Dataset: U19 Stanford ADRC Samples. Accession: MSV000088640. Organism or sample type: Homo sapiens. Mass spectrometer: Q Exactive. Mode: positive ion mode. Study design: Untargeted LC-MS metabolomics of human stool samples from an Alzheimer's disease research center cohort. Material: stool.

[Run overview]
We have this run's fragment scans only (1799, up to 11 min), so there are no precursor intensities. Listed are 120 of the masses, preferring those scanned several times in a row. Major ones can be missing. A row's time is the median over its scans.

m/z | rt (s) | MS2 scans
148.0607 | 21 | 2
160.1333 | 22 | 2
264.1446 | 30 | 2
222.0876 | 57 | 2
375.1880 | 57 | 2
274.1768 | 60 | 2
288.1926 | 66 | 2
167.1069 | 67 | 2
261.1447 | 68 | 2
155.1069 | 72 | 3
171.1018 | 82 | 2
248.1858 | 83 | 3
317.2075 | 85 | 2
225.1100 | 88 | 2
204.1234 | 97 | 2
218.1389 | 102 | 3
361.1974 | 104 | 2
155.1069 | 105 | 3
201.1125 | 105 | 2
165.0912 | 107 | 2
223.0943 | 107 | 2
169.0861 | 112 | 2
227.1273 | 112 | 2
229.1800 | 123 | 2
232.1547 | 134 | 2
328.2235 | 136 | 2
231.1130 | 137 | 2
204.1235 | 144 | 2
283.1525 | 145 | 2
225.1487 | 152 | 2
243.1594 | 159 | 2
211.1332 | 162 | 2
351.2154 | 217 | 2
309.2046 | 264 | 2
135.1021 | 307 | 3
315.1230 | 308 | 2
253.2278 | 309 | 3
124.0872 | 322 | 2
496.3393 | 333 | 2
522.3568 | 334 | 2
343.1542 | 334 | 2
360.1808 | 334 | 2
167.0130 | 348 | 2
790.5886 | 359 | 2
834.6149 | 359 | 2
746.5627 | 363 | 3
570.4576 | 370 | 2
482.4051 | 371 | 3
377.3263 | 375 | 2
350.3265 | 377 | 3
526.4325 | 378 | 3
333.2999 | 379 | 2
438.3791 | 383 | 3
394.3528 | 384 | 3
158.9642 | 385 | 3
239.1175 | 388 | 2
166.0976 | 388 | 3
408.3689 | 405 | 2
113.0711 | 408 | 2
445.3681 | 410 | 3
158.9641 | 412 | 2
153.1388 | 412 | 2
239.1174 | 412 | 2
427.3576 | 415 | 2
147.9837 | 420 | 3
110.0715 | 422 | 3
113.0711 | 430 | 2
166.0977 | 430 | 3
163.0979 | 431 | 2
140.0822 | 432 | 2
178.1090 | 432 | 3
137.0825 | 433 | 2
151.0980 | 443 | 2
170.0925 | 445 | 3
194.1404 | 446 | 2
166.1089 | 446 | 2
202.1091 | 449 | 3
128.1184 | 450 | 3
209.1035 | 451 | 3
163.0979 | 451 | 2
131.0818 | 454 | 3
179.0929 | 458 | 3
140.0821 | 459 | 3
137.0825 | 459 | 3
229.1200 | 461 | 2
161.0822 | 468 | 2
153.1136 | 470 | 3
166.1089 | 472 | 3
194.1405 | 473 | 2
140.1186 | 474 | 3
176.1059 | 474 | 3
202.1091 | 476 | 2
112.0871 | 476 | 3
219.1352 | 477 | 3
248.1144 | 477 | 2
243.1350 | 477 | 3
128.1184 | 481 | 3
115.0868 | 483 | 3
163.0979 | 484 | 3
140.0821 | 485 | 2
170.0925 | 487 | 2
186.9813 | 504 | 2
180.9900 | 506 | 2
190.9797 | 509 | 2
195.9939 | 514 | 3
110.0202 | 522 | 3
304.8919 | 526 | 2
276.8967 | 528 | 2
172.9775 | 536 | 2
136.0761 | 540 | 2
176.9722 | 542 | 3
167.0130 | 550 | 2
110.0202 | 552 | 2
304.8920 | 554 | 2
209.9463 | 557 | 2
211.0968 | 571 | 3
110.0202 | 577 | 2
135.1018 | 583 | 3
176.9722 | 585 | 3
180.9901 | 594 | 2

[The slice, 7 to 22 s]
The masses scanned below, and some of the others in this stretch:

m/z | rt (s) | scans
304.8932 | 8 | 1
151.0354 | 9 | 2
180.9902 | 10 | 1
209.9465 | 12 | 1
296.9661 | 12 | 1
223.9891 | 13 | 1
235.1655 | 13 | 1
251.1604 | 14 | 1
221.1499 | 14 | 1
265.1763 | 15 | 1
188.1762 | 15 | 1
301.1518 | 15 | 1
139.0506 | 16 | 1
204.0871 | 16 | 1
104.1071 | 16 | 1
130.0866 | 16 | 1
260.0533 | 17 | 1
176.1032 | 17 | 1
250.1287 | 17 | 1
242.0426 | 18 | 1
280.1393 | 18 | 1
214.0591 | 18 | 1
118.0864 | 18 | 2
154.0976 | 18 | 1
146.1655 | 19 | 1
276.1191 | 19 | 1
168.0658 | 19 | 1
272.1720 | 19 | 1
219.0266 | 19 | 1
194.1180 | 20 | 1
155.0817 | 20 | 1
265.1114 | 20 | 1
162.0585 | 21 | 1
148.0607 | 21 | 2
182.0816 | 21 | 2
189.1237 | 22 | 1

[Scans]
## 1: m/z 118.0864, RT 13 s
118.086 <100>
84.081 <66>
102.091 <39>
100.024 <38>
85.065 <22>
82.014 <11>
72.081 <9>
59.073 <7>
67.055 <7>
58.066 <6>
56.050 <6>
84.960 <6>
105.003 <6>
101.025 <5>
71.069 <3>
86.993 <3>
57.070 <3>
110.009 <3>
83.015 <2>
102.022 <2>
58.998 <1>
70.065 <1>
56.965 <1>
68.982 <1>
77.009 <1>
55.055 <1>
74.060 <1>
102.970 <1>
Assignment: Ion formula C5H12NO2+; adduct and structure open.

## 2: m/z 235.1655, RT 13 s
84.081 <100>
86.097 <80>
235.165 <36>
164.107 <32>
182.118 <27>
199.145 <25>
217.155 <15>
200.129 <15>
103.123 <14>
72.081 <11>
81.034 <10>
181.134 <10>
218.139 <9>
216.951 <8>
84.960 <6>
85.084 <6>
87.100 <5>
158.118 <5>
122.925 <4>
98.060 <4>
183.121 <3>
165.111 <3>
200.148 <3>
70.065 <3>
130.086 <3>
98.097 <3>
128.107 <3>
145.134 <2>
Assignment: C10H23N2O4+; most likely C10H22N2O4 as [M+H]+. No structure assigned. Confidence 0.97.
Peaks:
- 72.081 C4H10N+
- 81.034 C5H5O+
- 84.081 C5H10N+
- 86.097 C5H12N+
- 103.123 C5H15N2+
- 158.118 C8H16NO2+ (C2H7NO2 lost)
- 164.107 C10H14NO+
- 181.134 C10H17N2O+ (3 H2O lost)
- 182.118 C10H16NO2+ (2 H2O + NH3 lost)
- 199.145 C10H19N2O2+ (2 H2O lost)
- 200.129 C10H18NO3+ (H2O + NH3 lost)
- 217.155 C10H21N2O3+ (H2O lost)
- 218.139 C10H20NO4+ (NH3 lost)
- 235.165 C10H23N2O4+ (precursor)
Candidates for C10H22N2O4 [M+H]+, with the chance of each:
- 39% 1-(5-aminopentylamino)-3,4,5-trihydroxypentan-2-one, NCCCCCNCC(=O)C(O)C(O)CO
- 3% NCCCCCNCC1OC(O)C(O)C1O (in silico)
- 58% none of these

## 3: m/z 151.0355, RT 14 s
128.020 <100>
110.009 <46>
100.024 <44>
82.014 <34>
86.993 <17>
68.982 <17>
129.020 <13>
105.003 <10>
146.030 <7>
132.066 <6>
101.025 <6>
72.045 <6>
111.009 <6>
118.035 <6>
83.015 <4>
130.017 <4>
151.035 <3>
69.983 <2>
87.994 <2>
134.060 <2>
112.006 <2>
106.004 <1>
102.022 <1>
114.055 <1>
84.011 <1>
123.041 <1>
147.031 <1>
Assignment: Reads as magnesium adduct ion (MgC5H7N2O2+). Confidence 0.79.

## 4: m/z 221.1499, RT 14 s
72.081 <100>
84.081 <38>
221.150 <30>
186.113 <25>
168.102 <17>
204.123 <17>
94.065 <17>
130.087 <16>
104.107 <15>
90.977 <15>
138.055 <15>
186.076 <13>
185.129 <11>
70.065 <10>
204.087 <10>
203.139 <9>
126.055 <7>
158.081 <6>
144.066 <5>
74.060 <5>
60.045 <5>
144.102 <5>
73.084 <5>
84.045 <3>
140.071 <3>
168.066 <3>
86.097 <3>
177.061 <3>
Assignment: C9H21N2O4+; most likely C9H20N2O4 as [M+H]+. No structure assigned. Confidence 0.94.
Peaks:
- 60.045 C2H6NO+
- 70.065 C4H8N+
- 72.081 C4H10N+
- 74.060 C3H8NO+
- 84.081 C5H10N+
- 94.065 C6H8N+
- 104.107 C5H14NO+
- 126.055 C6H8NO2+
- 130.087 C6H12NO2+ (C3H9NO2 lost)
- 144.066 C6H10NO3+
- 144.102 C7H14NO2+ (C2H7NO2 lost)
- 158.081 C7H12NO3+
- 168.102 C9H14NO2+ (2 H2O + NH3 lost)
- 185.129 C9H17N2O2+ (2 H2O lost)
- 186.113 C9H16NO3+ (H2O + NH3 lost)
- 203.139 C9H19N2O3+ (H2O lost)
- 204.123 C9H18NO4+ (NH3 lost)
- 221.150 C9H21N2O4+ (precursor)
Candidates for C9H20N2O4 [M+H]+, with the chance of each:
- 13% NCCCCNCC(=O)C(O)C(O)CO (in silico)
- 3% NCCCCNCC1(O)OCC(O)C1O (in silico)
- 84% none of these

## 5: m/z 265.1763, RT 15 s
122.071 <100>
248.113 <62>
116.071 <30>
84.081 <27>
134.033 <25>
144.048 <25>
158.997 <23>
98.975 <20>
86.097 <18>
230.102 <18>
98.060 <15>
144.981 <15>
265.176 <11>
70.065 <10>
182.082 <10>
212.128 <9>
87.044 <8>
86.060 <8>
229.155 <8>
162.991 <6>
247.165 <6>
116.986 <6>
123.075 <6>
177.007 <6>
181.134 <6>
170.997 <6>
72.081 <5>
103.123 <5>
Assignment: Ion formula probably C11H25N2O5+. A better scan would help confirm this.

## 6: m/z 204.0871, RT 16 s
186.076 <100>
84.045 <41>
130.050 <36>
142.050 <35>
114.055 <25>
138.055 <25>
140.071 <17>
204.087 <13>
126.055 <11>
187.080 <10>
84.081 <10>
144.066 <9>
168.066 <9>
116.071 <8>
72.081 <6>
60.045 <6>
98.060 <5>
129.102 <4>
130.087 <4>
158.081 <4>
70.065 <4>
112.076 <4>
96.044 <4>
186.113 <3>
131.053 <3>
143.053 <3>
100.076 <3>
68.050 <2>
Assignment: C8H14NO5+; most likely C8H13NO5 as [M+H]+. No structure assigned. Confidence 0.85. Class: Carboxylic acids and derivatives.
Peaks:
- 60.045 C2H6NO+
- 70.065 C4H8N+
- 72.081 C4H10N+
- 84.045 C4H6NO+
- 84.081 C5H10N+
- 98.060 C5H8NO+
- 114.055 C5H8NO2+ (C3H6O3 lost)
- 116.071 C5H10NO2+ (C3H4O3 lost)
- 126.055 C6H8NO2+ (C2H6O3 lost)
- 130.050 C5H8NO3+ (C3H6O2 lost)
- 130.087 C6H12NO2+ (C2H2O3 lost)
- 138.055 C7H8NO2+
- 140.071 C7H10NO2+ (CH2O2 + H2O lost)
- 142.050 C6H8NO3+ (C2H6O2 lost)
- 144.066 C6H10NO3+ (C2H4O2 lost)
- 158.081 C7H12NO3+ (CH2O2 lost)
- 168.066 C8H10NO3+ (2 H2O lost)
- 186.076 C8H12NO4+ (H2O lost)
- 204.087 C8H14NO5+ (precursor)

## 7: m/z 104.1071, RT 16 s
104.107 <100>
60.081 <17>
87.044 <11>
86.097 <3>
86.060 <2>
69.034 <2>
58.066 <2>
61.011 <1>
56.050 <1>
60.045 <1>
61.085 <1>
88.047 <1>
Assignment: Ion formula C5H14NO+; adduct and structure open. May be an in-source fragment. Confidence 0.95.
Peaks:
- 56.050 C3H6N+
- 58.066 C3H8N+ (C2H6O lost)
- 60.081 C3H10N+ (C2H4O lost)
- 86.097 C5H12N+ (H2O lost)
- 104.107 C5H14NO+ (precursor)

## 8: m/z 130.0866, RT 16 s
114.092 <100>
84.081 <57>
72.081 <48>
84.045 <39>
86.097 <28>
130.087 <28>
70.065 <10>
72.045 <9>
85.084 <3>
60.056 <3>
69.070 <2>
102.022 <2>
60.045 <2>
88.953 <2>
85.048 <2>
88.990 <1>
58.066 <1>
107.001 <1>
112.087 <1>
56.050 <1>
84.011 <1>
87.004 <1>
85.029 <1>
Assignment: C6H12NO2+; most likely C6H11NO2 as [M+H]+. No structure assigned. Confidence 0.97.
Peaks:
- 70.065 C4H8N+ (C2H4O2 lost)
- 72.045 C3H6NO+ (C3H6O lost)
- 72.081 C4H10N+ (C2H2O2 lost)
- 84.045 C4H6NO+ (C2H6O lost)
- 84.081 C5H10N+ (CH2O2 lost)
- 86.097 C5H12N+ (CO2 lost)
- 130.087 C6H12NO2+ (precursor)
Candidates for C6H11NO2 [M+H]+, with the chance of each:
- 17% Pipecolic acid, O=C(O)C1CCCCN1
- 4% 2-iminohexanoic acid, CCCCC(=N)C(=O)O
- 79% none of these

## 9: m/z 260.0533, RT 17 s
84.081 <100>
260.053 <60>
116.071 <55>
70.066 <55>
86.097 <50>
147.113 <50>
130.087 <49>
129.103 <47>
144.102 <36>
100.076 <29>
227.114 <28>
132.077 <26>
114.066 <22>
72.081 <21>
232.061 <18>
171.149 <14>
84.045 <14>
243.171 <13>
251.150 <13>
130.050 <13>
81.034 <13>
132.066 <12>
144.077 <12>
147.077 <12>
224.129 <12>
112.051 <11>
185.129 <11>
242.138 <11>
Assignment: Ion formula probably C6H15NO8P+. A better scan would help confirm this. Confidence 0.82.
Peaks:
- 70.066 C4H8N+
- 72.081 C4H10N+
- 81.034 C5H5O+
- 84.045 C4H6NO+
- 84.081 C5H10N+
- 86.097 C5H12N+
- 100.076 C5H10NO+
- 116.071 C5H10NO2+
- 130.050 C5H8NO3+
- 130.087 C6H12NO2+
- 132.066 C5H10NO3+
- 260.053 C6H15NO8P+ (precursor)

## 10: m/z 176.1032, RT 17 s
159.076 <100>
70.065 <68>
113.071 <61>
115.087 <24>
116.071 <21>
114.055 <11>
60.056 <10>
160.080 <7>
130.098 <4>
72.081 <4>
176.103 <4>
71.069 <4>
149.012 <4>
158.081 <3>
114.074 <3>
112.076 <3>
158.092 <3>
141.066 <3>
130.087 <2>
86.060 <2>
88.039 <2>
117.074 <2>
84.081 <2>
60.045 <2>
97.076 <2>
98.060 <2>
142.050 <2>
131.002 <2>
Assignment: Neutral formula C6H13N3O3 ([M+H]+); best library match Citrulline, SMILES NC(=O)NCCCC(N)C(=O)O.
Peaks:
- 70.065 C4H8N+
- 86.060 C4H8NO+ (C2H6N2O2 lost)
- 97.076 C5H9N2+ (CH5NO3 lost)
- 113.071 C5H9N2O+ (CH5NO2 lost)
- 114.055 C5H8NO2+ (CH6N2O lost)
- 115.087 C5H11N2O+ (CH3NO2 lost)
- 116.071 C5H10NO2+ (*CCCC(N)C(=O)O)
- 130.098 C5H12N3O+ (CH2O2 lost)
- 141.066 C6H9N2O2+ (H2O + NH3 lost)
- 159.076 C6H11N2O3+ (NH3 lost)
- 176.103 C6H14N3O3+ (precursor)

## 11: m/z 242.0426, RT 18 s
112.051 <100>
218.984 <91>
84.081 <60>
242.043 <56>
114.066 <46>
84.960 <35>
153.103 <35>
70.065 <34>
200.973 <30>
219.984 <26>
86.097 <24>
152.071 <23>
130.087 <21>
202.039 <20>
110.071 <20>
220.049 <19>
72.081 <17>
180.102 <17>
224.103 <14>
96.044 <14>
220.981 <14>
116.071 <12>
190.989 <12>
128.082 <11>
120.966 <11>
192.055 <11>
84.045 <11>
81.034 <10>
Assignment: Appears at about the same time as scan 6, and together they fit one molecule, C8H13NO5, as [M+H]+ there and [M+K]+ here. So this ion is probably C8H13KNO5+.

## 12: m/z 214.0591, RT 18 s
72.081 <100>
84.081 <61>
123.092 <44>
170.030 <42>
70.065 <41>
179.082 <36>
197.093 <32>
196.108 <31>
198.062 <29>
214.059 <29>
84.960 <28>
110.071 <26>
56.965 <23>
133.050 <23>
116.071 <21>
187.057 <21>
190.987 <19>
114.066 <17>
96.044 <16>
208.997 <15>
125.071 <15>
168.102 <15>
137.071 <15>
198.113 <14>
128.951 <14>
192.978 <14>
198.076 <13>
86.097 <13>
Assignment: Elutes with scan 10, and together they fit one molecule, C6H13N3O3, as [M+H]+ there and [M+K]+ here. So this ion is probably C6H13KN3O3+.

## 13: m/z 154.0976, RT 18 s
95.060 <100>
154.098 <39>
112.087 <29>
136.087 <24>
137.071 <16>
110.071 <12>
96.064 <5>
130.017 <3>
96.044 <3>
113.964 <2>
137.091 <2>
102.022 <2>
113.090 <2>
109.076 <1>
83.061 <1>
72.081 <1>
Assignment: N-Acetylhistamine, CC(=O)NCCc1c[nH]cn1; C7H11N3O, [M+H]+. No standard was run. Confidence 0.92.
Peaks:
- 95.060 C5H7N2+ (*CCc1c[nH]cn1)
- 110.071 C5H8N3+ (C2H4O lost)
- 112.087 C5H10N3+ (C2H2O lost)
- 136.087 C7H10N3+ (H2O lost)
- 137.071 C7H9N2O+ (NH3 lost)
- 154.098 C7H12N3O+ (precursor)
Candidates for C7H11N3O [M+H]+, with the chance of each:
- 92% N-Acetylhistamine, CC(=O)NCCc1c[nH]cn1
- 8% none of these

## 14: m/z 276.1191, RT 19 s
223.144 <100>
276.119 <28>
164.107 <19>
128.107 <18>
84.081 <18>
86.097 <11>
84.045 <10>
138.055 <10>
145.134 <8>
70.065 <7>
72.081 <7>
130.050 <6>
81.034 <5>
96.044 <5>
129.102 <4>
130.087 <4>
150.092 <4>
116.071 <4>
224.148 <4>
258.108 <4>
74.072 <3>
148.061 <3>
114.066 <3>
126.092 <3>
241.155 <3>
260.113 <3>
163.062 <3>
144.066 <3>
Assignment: Ion formula probably C10H18N3O6+. A better scan would help confirm this. Some main peaks are unassigned, so the spectrum may be mixed.

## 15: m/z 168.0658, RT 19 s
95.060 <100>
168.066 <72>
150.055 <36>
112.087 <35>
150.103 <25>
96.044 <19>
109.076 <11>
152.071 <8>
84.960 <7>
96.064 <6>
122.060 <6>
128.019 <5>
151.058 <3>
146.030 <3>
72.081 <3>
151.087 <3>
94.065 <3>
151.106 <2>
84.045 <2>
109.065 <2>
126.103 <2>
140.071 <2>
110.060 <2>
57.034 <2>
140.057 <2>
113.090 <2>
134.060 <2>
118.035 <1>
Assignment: Ion formula C8H10NO3+; adduct and structure open.

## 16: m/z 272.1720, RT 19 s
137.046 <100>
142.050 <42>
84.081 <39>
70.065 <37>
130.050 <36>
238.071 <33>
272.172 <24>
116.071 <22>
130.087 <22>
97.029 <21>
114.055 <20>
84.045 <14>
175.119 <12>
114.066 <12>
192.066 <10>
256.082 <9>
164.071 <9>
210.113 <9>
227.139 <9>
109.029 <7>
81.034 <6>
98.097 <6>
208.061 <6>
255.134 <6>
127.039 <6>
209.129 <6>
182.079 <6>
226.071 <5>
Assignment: C11H22N5O3+; most likely C11H21N5O3 as [M+H]+. No structure assigned. Confidence 0.91.
Peaks:
- 70.065 C4H8N+
- 81.034 C5H5O+
- 84.045 C4H6NO+
- 84.081 C5H10N+
- 97.029 C5H5O2+
- 98.097 C6H12N+
- 109.029 C6H5O2+
- 114.055 C5H8NO2+
- 114.066 C4H8N3O+
- 116.071 C5H10NO2+
- 127.039 C6H7O3+
- 130.050 C5H8NO3+
- 130.087 C6H12NO2+
- 137.046 C5H5N4O+
- 142.050 C6H8NO3+
- 164.071 C9H10NO2+
- 175.119 C6H15N4O2+ (C5H7NO lost)
- 272.172 C11H22N5O3+ (precursor)

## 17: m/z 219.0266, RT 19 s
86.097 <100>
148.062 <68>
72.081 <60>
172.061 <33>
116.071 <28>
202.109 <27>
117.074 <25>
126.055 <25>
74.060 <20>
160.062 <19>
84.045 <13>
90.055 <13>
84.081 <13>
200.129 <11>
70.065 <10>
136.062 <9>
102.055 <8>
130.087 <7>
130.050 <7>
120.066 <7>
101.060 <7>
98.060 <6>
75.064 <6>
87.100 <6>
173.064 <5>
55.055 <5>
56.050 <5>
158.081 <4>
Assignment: Low-mass fragments fit 130.050 C5H8NO3+, 102.055 C4H8NO2+, 90.055 C3H8NO2+, 84.045 C4H6NO+, 74.060 C3H8NO+, 70.065 C4H8N+. Formula: undetermined. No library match.

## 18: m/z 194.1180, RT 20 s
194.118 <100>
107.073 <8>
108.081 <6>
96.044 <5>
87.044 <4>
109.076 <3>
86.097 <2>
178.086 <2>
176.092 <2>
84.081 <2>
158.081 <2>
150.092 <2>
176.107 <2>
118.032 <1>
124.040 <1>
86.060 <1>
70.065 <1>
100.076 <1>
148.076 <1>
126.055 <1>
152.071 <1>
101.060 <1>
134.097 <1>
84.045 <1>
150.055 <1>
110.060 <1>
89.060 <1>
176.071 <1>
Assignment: C11H16NO2+; most likely C11H15NO2 as [M+H]+. No structure assigned. Confidence 0.74.
Peaks:
- 70.065 C4H8N+
- 84.045 C4H6NO+
- 84.081 C5H10N+
- 86.060 C4H8NO+
- 86.097 C5H12N+
- 87.044 C4H7O2+
- 96.044 C5H6NO+ (C6H10O lost)
- 100.076 C5H10NO+ (C6H6O lost)
- 101.060 C5H9O2+ (C6H7N lost)
- 107.073 C7H9N+•
- 108.081 C7H10N+ (C4H6O2 lost)
- 110.060 C6H8NO+ (C5H8O lost)
- 124.040 C6H6NO2+ (C5H10 lost)
- 126.055 C6H8NO2+ (C5H8 lost)
- 134.097 C9H12N+ (C2H4O2 lost)
- 148.076 C9H10NO+ (C2H6O lost)
- 150.055 C8H8NO2+ (C3H8 lost)
- 150.092 C9H12NO+ (C2H4O lost)
- 152.071 C8H10NO2+ (C3H6 lost)
- 176.107 C11H14NO+ (H2O lost)
- 178.086 C10H12NO2+ (CH4 lost)
- 194.118 C11H16NO2+ (precursor)

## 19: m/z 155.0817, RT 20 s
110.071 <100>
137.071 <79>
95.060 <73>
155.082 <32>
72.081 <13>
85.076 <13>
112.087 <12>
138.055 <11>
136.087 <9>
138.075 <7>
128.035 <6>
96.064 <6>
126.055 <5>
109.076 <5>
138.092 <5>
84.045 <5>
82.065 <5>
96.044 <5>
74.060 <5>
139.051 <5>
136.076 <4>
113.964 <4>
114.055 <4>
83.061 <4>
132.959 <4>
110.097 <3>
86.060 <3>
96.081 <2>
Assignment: C7H11N2O2+; most likely C7H10N2O2 as [M+H]+. No structure assigned. Confidence 0.94.
Peaks:
- 72.081 C4H10N+ (C3HNO2 lost)
- 74.060 C3H8NO+ (C4H3NO lost)
- 82.065 C5H8N+ (C2H3NO2 lost)
- 84.045 C4H6NO+ (C3H5NO lost)
- 85.076 C4H9N2+ (C3H2O2 lost)
- 95.060 C5H7N2+ (C2H4O2 lost)
- 96.044 C5H6NO+ (C2H5NO lost)
- 109.076 C6H9N2+ (CH2O2 lost)
- 126.055 C6H8NO2+ (CH3N lost)
- 137.071 C7H9N2O+ (H2O lost)
- 138.055 C7H8NO2+ (NH3 lost)
- 139.051 C6H7N2O2+ (CH4 lost)
- 155.082 C7H11N2O2+ (precursor)
Candidates for C7H10N2O2 [M+H]+, with the chance of each:
- 13% 3-(1-methylimidazol-4-yl)propanoic acid, Cn1cnc(CCC(=O)O)c1
- 87% none of these

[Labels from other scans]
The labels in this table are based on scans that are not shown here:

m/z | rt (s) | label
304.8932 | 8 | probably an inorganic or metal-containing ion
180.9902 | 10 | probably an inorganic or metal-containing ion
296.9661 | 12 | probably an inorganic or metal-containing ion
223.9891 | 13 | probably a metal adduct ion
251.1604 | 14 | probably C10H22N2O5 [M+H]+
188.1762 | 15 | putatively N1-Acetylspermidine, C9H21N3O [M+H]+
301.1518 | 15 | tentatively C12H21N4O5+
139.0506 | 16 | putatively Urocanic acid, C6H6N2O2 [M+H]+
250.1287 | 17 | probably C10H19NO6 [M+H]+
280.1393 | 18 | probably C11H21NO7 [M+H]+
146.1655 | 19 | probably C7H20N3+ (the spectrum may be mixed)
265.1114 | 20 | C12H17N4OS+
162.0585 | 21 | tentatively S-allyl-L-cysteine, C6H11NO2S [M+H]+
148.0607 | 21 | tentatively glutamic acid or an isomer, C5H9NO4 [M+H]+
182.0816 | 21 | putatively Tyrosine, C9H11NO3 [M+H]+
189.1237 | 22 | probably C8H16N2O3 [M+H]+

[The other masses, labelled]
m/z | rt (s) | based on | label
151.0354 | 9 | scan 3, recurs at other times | probably a magnesium adduct ion (perhaps background, or a peak's tail)
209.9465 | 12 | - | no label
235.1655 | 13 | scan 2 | probably C10H22N2O4 [M+H]+
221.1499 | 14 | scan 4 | probably C9H20N2O4 [M+H]+
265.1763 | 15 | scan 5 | tentatively C11H25N2O5+
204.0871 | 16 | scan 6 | probably C8H13NO5 [M+H]+
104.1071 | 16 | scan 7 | C5H14NO+
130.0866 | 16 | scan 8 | probably C6H11NO2 [M+H]+
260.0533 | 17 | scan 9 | tentatively C6H15NO8P+
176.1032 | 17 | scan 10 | putatively Citrulline, C6H13N3O3 [M+H]+
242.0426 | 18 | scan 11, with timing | probably [M+K]+ of the molecule that gives 204.0871 (C8H13NO5)
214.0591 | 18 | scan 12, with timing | probably [M+K]+ of the molecule that gives 176.1032 (putatively Citrulline)
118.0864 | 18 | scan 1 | probably C5H12NO2+
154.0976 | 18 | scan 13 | N-Acetylhistamine, C7H11N3O [M+H]+
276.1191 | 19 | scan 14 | tentatively C10H18N3O6+ (the spectrum may be mixed)
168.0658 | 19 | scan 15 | probably C8H10NO3+
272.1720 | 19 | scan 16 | probably C11H21N5O3 [M+H]+
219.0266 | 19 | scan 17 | no label
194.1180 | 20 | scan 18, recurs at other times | probably C11H15NO2 [M+H]+ (perhaps background, or a peak's tail)
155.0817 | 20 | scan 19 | probably C7H10N2O2 [M+H]+

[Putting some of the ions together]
- At 16 s, 2 masses probably come from one molecule, C8H13NO5: 204.0871 [M+H]+ and 242.0426 [M+K]+.
- At 17 s, 2 masses probably come from one molecule, putatively Citrulline (C6H13N3O3): 176.1032 [M+H]+ and 214.0591 [M+K]+.